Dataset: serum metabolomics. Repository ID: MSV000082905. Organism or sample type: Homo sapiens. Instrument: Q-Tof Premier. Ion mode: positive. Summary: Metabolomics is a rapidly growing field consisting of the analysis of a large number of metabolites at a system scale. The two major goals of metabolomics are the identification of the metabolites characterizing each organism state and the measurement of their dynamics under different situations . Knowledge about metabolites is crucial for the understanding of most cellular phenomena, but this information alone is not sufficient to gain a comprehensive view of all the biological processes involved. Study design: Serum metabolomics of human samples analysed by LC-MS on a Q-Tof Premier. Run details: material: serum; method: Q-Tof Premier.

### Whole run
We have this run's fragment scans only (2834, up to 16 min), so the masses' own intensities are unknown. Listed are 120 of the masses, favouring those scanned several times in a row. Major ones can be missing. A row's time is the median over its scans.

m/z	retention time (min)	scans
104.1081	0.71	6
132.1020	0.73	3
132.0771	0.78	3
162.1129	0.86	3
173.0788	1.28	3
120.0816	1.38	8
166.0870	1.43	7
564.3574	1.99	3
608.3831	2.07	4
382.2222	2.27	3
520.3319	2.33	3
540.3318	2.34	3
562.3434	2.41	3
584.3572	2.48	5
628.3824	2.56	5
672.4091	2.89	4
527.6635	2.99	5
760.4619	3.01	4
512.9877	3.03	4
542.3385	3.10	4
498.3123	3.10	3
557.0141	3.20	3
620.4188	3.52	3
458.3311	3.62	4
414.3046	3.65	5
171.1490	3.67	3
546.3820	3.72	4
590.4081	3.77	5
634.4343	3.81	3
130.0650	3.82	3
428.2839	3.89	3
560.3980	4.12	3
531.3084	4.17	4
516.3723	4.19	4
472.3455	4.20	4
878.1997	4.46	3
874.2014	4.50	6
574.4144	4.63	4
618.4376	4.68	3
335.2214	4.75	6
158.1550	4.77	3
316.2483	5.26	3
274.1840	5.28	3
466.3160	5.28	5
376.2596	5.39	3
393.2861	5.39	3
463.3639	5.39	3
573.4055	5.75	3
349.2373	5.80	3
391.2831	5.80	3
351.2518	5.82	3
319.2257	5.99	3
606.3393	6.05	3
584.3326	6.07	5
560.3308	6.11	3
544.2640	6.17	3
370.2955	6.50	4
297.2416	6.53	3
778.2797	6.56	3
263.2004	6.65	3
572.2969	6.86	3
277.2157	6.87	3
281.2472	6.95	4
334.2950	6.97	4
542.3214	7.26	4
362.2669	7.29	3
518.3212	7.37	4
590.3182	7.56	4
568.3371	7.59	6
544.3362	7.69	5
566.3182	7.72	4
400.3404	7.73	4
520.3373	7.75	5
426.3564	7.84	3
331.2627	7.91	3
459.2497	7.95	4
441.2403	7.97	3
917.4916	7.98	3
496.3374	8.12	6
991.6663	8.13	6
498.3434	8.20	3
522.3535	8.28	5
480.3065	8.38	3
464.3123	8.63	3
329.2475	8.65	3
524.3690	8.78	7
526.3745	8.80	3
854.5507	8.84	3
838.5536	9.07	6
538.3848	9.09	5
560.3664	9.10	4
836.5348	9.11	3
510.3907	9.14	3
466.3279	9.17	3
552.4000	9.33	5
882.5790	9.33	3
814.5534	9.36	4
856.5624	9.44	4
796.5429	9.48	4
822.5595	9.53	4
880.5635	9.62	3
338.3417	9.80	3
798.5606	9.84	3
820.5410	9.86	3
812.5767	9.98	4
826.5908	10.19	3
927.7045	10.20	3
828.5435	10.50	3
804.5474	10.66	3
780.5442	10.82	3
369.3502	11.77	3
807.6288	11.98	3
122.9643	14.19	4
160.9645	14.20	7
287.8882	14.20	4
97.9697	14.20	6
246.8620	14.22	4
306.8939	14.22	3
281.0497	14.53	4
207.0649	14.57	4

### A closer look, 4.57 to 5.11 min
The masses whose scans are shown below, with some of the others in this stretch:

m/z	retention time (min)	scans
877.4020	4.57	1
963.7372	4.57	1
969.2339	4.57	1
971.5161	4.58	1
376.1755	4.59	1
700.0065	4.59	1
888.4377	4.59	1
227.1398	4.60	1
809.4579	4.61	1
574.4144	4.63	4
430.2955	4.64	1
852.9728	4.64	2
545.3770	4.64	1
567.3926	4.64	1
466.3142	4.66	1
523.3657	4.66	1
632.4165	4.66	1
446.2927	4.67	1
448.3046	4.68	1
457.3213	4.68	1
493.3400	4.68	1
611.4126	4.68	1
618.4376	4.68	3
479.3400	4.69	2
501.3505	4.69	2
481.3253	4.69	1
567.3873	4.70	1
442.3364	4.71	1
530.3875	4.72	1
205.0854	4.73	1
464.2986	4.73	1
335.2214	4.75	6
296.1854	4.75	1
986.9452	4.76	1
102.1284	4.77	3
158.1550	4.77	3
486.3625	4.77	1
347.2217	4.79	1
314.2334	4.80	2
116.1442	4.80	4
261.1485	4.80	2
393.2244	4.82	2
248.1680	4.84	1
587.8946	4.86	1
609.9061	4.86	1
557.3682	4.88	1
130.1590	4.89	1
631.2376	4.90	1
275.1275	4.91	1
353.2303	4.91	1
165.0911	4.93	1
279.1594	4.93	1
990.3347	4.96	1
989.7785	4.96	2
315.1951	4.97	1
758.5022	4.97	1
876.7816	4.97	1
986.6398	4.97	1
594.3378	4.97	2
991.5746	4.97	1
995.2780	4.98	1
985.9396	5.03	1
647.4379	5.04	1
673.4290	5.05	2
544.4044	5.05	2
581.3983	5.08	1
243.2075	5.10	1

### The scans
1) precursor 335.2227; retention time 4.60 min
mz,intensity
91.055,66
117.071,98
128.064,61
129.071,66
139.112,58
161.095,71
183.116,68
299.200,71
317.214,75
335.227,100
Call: Losses from the precursor: H2O to 317.214. Small ions: 129.071 C10H9+, 117.071 C9H9+, 91.055 C7H7+. Often a marker: 91.055 (benzyl or tropylium); isomers are possible.

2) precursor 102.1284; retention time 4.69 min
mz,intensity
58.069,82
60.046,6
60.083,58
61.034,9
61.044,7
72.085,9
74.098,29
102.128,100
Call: Composition C6H16N+; not identified further. Some main peaks are unassigned, so the spectrum may be mixed.

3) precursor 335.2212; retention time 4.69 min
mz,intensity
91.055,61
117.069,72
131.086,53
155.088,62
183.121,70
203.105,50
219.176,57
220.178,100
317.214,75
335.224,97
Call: Composition C20H31O4+; not identified further.
Peak assignments: 91.055 C7H7+ | 117.069 C9H9+ | 131.086 C10H11+ | 155.088 C12H11+ | 219.176 C15H23O+ (loss of C5H8O3) | 317.214 C20H29O3+ (loss of H2O) | 335.224 C20H31O4+ precursor
Chance of each structure for C20H32O5 [M+H-H2O]+: 0.18 15-keto-PGF2alpha (LMFA03010026), CCCCCC(=O)C=CC1C(O)CC(O)C1CC=CCCCC(=O)O | 0.08 PGI2, CCCCCC(O)C=CC1C(O)CC2OC(=CCCCC(=O)O)CC21 | 0.03 CCCCCC(O)C=CC1C(O)CC2OC(=CCCC(=O)O)CCC21 | 0.71 other

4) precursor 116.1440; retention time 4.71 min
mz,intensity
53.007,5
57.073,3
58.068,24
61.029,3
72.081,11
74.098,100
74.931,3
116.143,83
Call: Ion C7H18N+, likely [M+H]+ of C7H17N; structure open. Some main peaks are unassigned, so the spectrum may be mixed.

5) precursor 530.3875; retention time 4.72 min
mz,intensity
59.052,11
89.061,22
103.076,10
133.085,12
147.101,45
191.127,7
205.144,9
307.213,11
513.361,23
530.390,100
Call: Tentative composition C25H56NO10+. The call may need more than this one scan.

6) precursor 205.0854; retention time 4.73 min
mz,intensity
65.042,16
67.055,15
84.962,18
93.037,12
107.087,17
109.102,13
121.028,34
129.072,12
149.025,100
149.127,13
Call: Ion C12H13O3+, likely [M+H]+ of C12H12O3; structure open.
Peak assignments: 67.055 C5H7+ (loss of C7H6O3) | 107.087 C8H11+ (loss of C4H2O3) | 121.028 C7H5O2+ (loss of C5H8O) | 129.072 C10H9+ (loss of C2H4O3) | 149.025 C8H5O3+ (loss of C4H8)
Chance of each structure for C12H14O4 [M+H-H2O]+: 0.11 Monobutyl phthalate, CCCCOC(=O)c1ccccc1C(=O)O | 0.89 other

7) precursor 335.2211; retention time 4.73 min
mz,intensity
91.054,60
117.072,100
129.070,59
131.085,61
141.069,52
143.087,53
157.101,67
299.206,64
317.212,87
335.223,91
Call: Composition C20H31O4+; not identified further.

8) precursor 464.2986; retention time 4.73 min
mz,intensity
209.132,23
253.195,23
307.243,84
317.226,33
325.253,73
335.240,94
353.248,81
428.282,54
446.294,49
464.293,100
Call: C26H41NO6, [M+H]+: Glyco-delta22-omega-muricholic acid or an isomer (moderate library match). CC(C=CC(=O)NCC(=O)O)C1CCC2C3C(O)C(O)C4CC(O)CCC4(C)C3CCC12C Alternative with the same formula: CC(CCC(=O)N=CC(=O)O)C1CCC2C3C(O)C(O)C4CC(O)CCC4(C)C3CCC12C.
Peak assignments: 209.132 C16H17+ | 253.195 C19H25+ | 307.243 C23H31+ | 317.226 C24H29+ | 325.253 C23H33O+ (loss of C3H9NO5) | 335.240 C24H31O+ | 353.248 C24H33O2+

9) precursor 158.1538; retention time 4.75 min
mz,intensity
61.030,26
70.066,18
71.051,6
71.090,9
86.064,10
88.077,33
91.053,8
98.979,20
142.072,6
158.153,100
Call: Composition C9H20NO+; not identified further. A better scan would help confirm this.

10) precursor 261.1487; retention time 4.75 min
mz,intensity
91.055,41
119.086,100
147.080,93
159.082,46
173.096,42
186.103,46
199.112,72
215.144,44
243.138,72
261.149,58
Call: Composition C16H21O3+; not identified further.
Peak assignments: 91.055 C7H7+ (loss of C9H14O3) | 119.086 C9H11+ (loss of C7H10O3) | 147.080 C10H11O+ (loss of C6H10O2) | 159.082 C11H11O+ (loss of C5H10O2) | 173.096 C12H13O+ (loss of C4H8O2) | 199.112 C14H15O+ (loss of C2H6O2) | 215.144 C15H19O+ (loss of CH2O2) | 243.138 C16H19O2+ (loss of H2O) | 261.149 C16H21O3+ precursor

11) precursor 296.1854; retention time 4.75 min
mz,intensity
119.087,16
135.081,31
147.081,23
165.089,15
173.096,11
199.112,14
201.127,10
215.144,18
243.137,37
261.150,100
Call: Tentative composition C16H26NO4+.
Peak assignments: 119.087 C9H11+ (loss of C7H15NO4) | 135.081 C9H11O+ (loss of C7H15NO3) | 147.081 C10H11O+ (loss of C6H15NO3) | 199.112 C14H15O+ | 201.127 C14H17O+ | 215.144 C15H19O+ | 261.150 C16H21O3+ (loss of H2O + NH3)

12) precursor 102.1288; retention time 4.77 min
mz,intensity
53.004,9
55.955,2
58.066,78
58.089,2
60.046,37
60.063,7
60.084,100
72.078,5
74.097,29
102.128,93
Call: Losses from the precursor: C2H4 to 74.097. Small ions: 74.097 C4H12N+, 58.066 C3H8N+.

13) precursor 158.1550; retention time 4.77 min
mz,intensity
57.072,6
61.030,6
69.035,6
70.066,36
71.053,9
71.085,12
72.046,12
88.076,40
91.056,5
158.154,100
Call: Small ions: 88.076 C4H10NO+, 72.046 C3H6NO+, 71.085 C5H11+, 70.066 C4H8N+. Often a marker: 70.066 (proline immonium); isomers are possible.

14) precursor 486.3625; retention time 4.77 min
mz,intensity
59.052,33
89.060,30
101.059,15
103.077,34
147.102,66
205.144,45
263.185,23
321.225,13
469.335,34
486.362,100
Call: Small ions: 103.077 C5H11O2+, 89.060 C4H9O2+. Often a marker: 89.060 (polyethylene glycol unit); isomers are possible.

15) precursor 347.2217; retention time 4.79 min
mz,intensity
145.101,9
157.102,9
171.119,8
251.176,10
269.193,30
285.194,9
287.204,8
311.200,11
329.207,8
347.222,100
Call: Composition C21H31O4+; not identified further.
Peak assignments: 145.101 C11H13+ | 157.102 C12H13+ (loss of C9H18O4) | 171.119 C13H15+ (loss of C8H16O4) | 269.193 C19H25O+ (loss of C2H6O3) | 287.204 C19H27O2+ (loss of C2H4O2) | 311.200 C21H27O2+ (loss of 2 H2O) | 347.222 C21H31O4+ precursor

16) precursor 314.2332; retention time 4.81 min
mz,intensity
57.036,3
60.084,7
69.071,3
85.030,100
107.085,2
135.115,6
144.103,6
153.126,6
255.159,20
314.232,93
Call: Lipid CAR 10:1 (C17H32NO4, [M]+), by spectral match.
Peak assignments: 85.030 C4H5O2+ | 255.159 C14H23O4+ (loss of C3H9N) | 314.232 C17H32NO4+ precursor

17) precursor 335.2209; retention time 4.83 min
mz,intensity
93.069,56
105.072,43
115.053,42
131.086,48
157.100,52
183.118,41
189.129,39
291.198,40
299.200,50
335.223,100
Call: Composition C20H31O4+; not identified further.
Peak assignments: 93.069 C7H9+ | 105.072 C8H9+ | 131.086 C10H11+ | 183.118 C14H15+ | 189.129 C13H17O+ (loss of C7H14O3) | 291.198 C18H27O3+ (loss of C2H4O) | 299.200 C20H27O2+ (loss of 2 H2O) | 335.223 C20H31O4+ precursor

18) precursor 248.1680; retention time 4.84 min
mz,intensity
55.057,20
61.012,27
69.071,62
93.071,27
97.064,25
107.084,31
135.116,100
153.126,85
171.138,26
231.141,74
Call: Composition C12H26NO2S+; not identified further.
Peak assignments: 61.012 C2H5S+ (loss of C10H21NO2) | 69.071 C5H9+ (loss of C7H17NO2S) | 93.071 C7H9+ | 97.064 C6H9O+ | 135.116 C10H15+ | 171.138 C10H19O2+ (loss of C2H7NS) | 231.141 C12H23O2S+ (loss of NH3)

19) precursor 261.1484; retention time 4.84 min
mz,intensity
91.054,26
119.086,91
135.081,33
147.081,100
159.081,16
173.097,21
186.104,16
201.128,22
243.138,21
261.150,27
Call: Composition C16H21O3+; not identified further.
Peak assignments: 91.054 C7H7+ (loss of C9H14O3) | 119.086 C9H11+ (loss of C7H10O3) | 135.081 C9H11O+ (loss of C7H10O2) | 147.081 C10H11O+ (loss of C6H10O2) | 159.081 C11H11O+ (loss of C5H10O2) | 173.097 C12H13O+ (loss of C4H8O2) | 201.128 C14H17O+ (loss of C2H4O2) | 243.138 C16H19O2+ (loss of H2O) | 261.150 C16H21O3+ precursor

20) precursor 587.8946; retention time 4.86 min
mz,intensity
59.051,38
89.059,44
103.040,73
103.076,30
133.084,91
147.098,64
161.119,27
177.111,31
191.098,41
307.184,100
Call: Small ions: 103.040 C4H7O3+, 89.059 C4H9O2+. Often a marker: 89.059 (polyethylene glycol unit); isomers are possible.

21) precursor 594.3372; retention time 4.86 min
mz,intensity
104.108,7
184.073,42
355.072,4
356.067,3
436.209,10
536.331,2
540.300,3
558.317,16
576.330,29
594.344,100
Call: Tentative composition C28H53NO10P+.
Peak assignments: 104.108 C5H14NO+ | 184.073 C5H15NO4P+ | 436.209 C19H35NO8P+ (loss of C9H18O2) | 540.300 C24H47NO10P+ (loss of C4H6) | 558.317 C28H49NO8P+ (loss of 2 H2O) | 576.330 C28H51NO9P+ (loss of H2O) | 594.344 C28H53NO10P+ precursor

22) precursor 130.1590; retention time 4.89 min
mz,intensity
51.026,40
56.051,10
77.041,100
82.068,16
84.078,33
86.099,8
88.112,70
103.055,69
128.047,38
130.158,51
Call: Tentative composition C8H20N+. The call may need more than this one scan.

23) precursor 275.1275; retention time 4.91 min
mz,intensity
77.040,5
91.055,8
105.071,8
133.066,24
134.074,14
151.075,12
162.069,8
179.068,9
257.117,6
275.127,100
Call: Composition C16H19O4+; not identified further.
Peak assignments: 77.040 C6H5+ (loss of C10H14O4) | 91.055 C7H7+ (loss of C9H12O4) | 105.071 C8H9+ (loss of C8H10O4) | 133.066 C9H9O+ (loss of C7H10O3) | 257.117 C16H17O3+ (loss of H2O) | 275.127 C16H19O4+ precursor

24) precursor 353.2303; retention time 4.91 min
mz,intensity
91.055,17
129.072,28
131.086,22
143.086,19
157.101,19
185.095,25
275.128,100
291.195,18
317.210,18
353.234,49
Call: Ion C20H33O5+, likely [M+H]+ of C20H32O5; structure open.
Peak assignments: 91.055 C7H7+ | 129.072 C10H9+ | 131.086 C10H11+ | 143.086 C11H11+ | 157.101 C12H13+ | 185.095 C13H13O+ | 291.195 C18H27O3+ (loss of C2H6O2) | 317.210 C20H29O3+ (loss of 2 H2O) | 353.234 C20H33O5+ precursor
Chance of each structure for C20H32O5 [M+H]+: 0.45 13,14-dihydro-15-keto Prostaglandin E2, CCCCCC(=O)CCC1C(O)CC(=O)C1CC=CCCCC(=O)O | 0.55 other

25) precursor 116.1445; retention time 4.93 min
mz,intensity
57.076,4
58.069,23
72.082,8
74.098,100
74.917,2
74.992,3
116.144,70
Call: Losses from the precursor: C3H6 to 74.098. Small ions: 74.098 C4H12N+, 72.082 C4H10N+.

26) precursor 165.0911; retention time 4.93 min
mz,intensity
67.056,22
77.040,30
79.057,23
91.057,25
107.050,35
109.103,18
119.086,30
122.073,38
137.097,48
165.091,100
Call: Composition C10H13O2+; not identified further. May be an in-source fragment.
Peak assignments: 67.056 C5H7+ (loss of C5H6O2) | 77.040 C6H5+ (loss of C4H8O2) | 107.050 C7H7O+ (loss of C3H6O) | 109.103 C8H13+ (loss of C2O2) | 119.086 C9H11+ (loss of CH2O2) | 137.097 C9H13O+ (loss of CO) | 165.091 C10H13O2+ precursor

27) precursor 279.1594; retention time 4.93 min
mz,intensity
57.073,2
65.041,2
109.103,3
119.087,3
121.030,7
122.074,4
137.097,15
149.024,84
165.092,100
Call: [M+H]+ of C16H22O4; a weak lead is alpha-Cehc, Cc1c(C)c2c(c(C)c1O)CCC(C)(CCC(=O)O)O2 or something close to it.
Peak assignments: 121.030 C7H5O2+ (loss of C9H18O2) | 137.097 C9H13O+ (loss of C7H10O3) | 149.024 C8H5O3+ (loss of C8H18O) | 165.092 C10H13O2+ (loss of C6H10O2)
Chance of each structure for C16H22O4 [M+H]+: 0.30 alpha-Cehc, Cc1c(C)c2c(c(C)c1O)CCC(C)(CCC(=O)O)O2 | 0.08 alpha-tocopheronolactone, Cc1c(C)c(O)c(CCC2(C)CCC(=O)O2)c(C)c1O | 0.08 Cc1c(C)c2c(c(C)c1O)CC(CC(=O)O)C(C)(C)O2 | 0.04 Cc1c(C)c2c(c(C)c1O)CC(CCC(=O)O)C(C)O2 | 0.50 other

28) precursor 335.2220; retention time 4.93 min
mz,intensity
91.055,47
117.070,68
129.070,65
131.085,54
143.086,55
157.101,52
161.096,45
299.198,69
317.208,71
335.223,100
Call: Composition C20H31O4+; not identified further.
Peak assignments: 91.055 C7H7+ | 117.070 C9H9+ | 129.070 C10H9+ | 131.085 C10H11+ | 143.086 C11H11+ (loss of C9H20O4) | 157.101 C12H13+ (loss of C8H18O4) | 161.096 C11H13O+ (loss of C9H18O3) | 335.223 C20H31O4+ precursor

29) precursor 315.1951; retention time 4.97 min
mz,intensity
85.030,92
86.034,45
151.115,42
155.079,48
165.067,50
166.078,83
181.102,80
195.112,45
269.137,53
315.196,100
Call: Composition C20H27O3+; not identified further.

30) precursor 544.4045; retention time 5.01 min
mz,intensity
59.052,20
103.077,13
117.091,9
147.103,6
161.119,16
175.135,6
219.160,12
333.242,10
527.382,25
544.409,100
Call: Tentative composition C26H58NO10+. The call may need more than this one scan.
Peak assignments: 103.077 C5H11O2+ | 117.091 C6H13O2+ | 147.103 C7H15O3+ | 161.119 C8H17O3+ | 175.135 C9H19O3+ | 219.160 C11H23O4+ | 527.382 C26H55O10+ (loss of NH3) | 544.409 C26H58NO10+ precursor

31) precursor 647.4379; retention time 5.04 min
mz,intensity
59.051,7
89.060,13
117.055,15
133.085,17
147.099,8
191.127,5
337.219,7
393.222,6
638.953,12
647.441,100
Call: Small ions: 117.055 C5H9O3+, 89.060 C4H9O2+. Often a marker: 89.060 (polyethylene glycol unit); isomers are possible.

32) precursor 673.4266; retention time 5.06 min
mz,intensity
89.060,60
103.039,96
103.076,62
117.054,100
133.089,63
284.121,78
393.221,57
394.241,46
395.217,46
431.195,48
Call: Small ions: 103.039 C4H7O3+, 89.060 C4H9O2+. Often a marker: 89.060 (polyethylene glycol unit); isomers are possible.

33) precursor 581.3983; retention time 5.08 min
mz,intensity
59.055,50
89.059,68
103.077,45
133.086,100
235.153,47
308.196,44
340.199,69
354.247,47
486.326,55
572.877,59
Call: Small ions: 103.077 C5H11O2+, 89.059 C4H9O2+. Often a marker: 89.059 (polyethylene glycol unit); isomers are possible.

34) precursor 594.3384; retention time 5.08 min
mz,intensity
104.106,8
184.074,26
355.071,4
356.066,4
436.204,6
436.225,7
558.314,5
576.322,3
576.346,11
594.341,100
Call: Tentative composition C28H53NO10P+.
Peak assignments: 104.106 C5H14NO+ | 184.074 C5H15NO4P+ | 594.341 C28H53NO10P+ precursor

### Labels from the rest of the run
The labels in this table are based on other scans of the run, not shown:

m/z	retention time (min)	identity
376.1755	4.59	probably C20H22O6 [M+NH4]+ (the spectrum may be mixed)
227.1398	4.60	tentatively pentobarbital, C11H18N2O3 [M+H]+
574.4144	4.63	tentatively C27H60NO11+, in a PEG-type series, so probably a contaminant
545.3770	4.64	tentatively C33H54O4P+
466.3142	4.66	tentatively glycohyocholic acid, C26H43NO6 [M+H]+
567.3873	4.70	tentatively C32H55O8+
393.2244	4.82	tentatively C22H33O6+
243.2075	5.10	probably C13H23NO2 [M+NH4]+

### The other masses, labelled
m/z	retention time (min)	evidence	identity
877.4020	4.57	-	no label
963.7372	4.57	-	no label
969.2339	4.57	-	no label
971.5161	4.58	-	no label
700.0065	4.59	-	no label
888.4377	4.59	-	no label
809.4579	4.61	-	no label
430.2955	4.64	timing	probably [M+H-2H2O]+ of the molecule that gives 466.3142 (tentatively glycohyocholic acid)
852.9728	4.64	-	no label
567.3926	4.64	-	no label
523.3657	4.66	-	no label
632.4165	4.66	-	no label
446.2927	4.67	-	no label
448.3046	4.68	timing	probably [M+H-H2O]+ of the molecule that gives 466.3142 (tentatively glycohyocholic acid)
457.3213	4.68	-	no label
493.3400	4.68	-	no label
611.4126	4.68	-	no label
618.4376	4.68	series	likely an ethoxylated polymer, one of a series with steps of C2H4O
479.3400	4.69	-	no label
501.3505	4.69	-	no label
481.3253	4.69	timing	probably [M+NH4]+ of the molecule that gives 464.2986 (tentatively Glyco-delta22-omega-muricholic acid or an isomer)
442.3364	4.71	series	likely an ethoxylated polymer, one of a series with steps of C2H4O
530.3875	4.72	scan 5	tentatively C25H56NO10+, in a PEG-type series, so probably a contaminant
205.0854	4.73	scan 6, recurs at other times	probably C12H12O3 [M+H]+ (perhaps background, or a peak's tail)
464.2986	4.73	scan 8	tentatively Glyco-delta22-omega-muricholic acid or an isomer, C26H41NO6 [M+H]+
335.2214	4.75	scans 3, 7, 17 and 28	C20H31O4+
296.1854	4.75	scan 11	tentatively C16H26NO4+
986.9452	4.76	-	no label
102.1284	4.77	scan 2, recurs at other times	probably C6H16N+ (the spectrum may be mixed) (perhaps background, or a peak's tail)
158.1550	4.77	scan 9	probably C9H20NO+
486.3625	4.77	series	likely an ethoxylated polymer, one of a series with steps of C2H4O
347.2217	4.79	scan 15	C21H31O4+
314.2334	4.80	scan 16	putatively CAR 10:1, C17H32NO4 [M]+
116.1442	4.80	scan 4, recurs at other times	probably C7H17N [M+H]+ (the spectrum may be mixed) (perhaps background, or a peak's tail)
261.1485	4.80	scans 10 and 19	C16H21O3+
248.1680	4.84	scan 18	C12H26NO2S+
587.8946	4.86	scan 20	no label
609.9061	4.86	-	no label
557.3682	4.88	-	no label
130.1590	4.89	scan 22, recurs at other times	tentatively C8H20N+ (perhaps background, or a peak's tail)
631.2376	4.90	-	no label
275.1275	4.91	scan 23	C16H19O4+
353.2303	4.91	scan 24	probably C20H32O5 [M+H]+
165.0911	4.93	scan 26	C10H13O2+
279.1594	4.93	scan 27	tentatively alpha-Cehc or an isomer, C16H22O4 [M+H]+
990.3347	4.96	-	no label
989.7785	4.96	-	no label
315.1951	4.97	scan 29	probably C20H27O3+
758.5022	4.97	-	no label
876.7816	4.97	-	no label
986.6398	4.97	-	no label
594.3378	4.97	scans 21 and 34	tentatively C28H53NO10P+
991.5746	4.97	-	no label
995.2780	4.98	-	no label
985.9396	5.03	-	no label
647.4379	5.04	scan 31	no label
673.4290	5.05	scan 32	no label
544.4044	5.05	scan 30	tentatively C26H58NO10+
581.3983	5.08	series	likely an ethoxylated polymer, one of a series with steps of C2H4O

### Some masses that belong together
- At 4.66 min, 3 masses probably come from one molecule, tentatively glycohyocholic acid (C26H43NO6): 466.3142 [M+H]+, 448.3046 [M+H-H2O]+ and 430.2955 [M+H-2H2O]+.
- At 4.73 min, 2 masses probably come from one molecule, tentatively Glyco-delta22-omega-muricholic acid or an isomer (C26H41NO6): 464.2986 [M+H]+ and 481.3253 [M+NH4]+.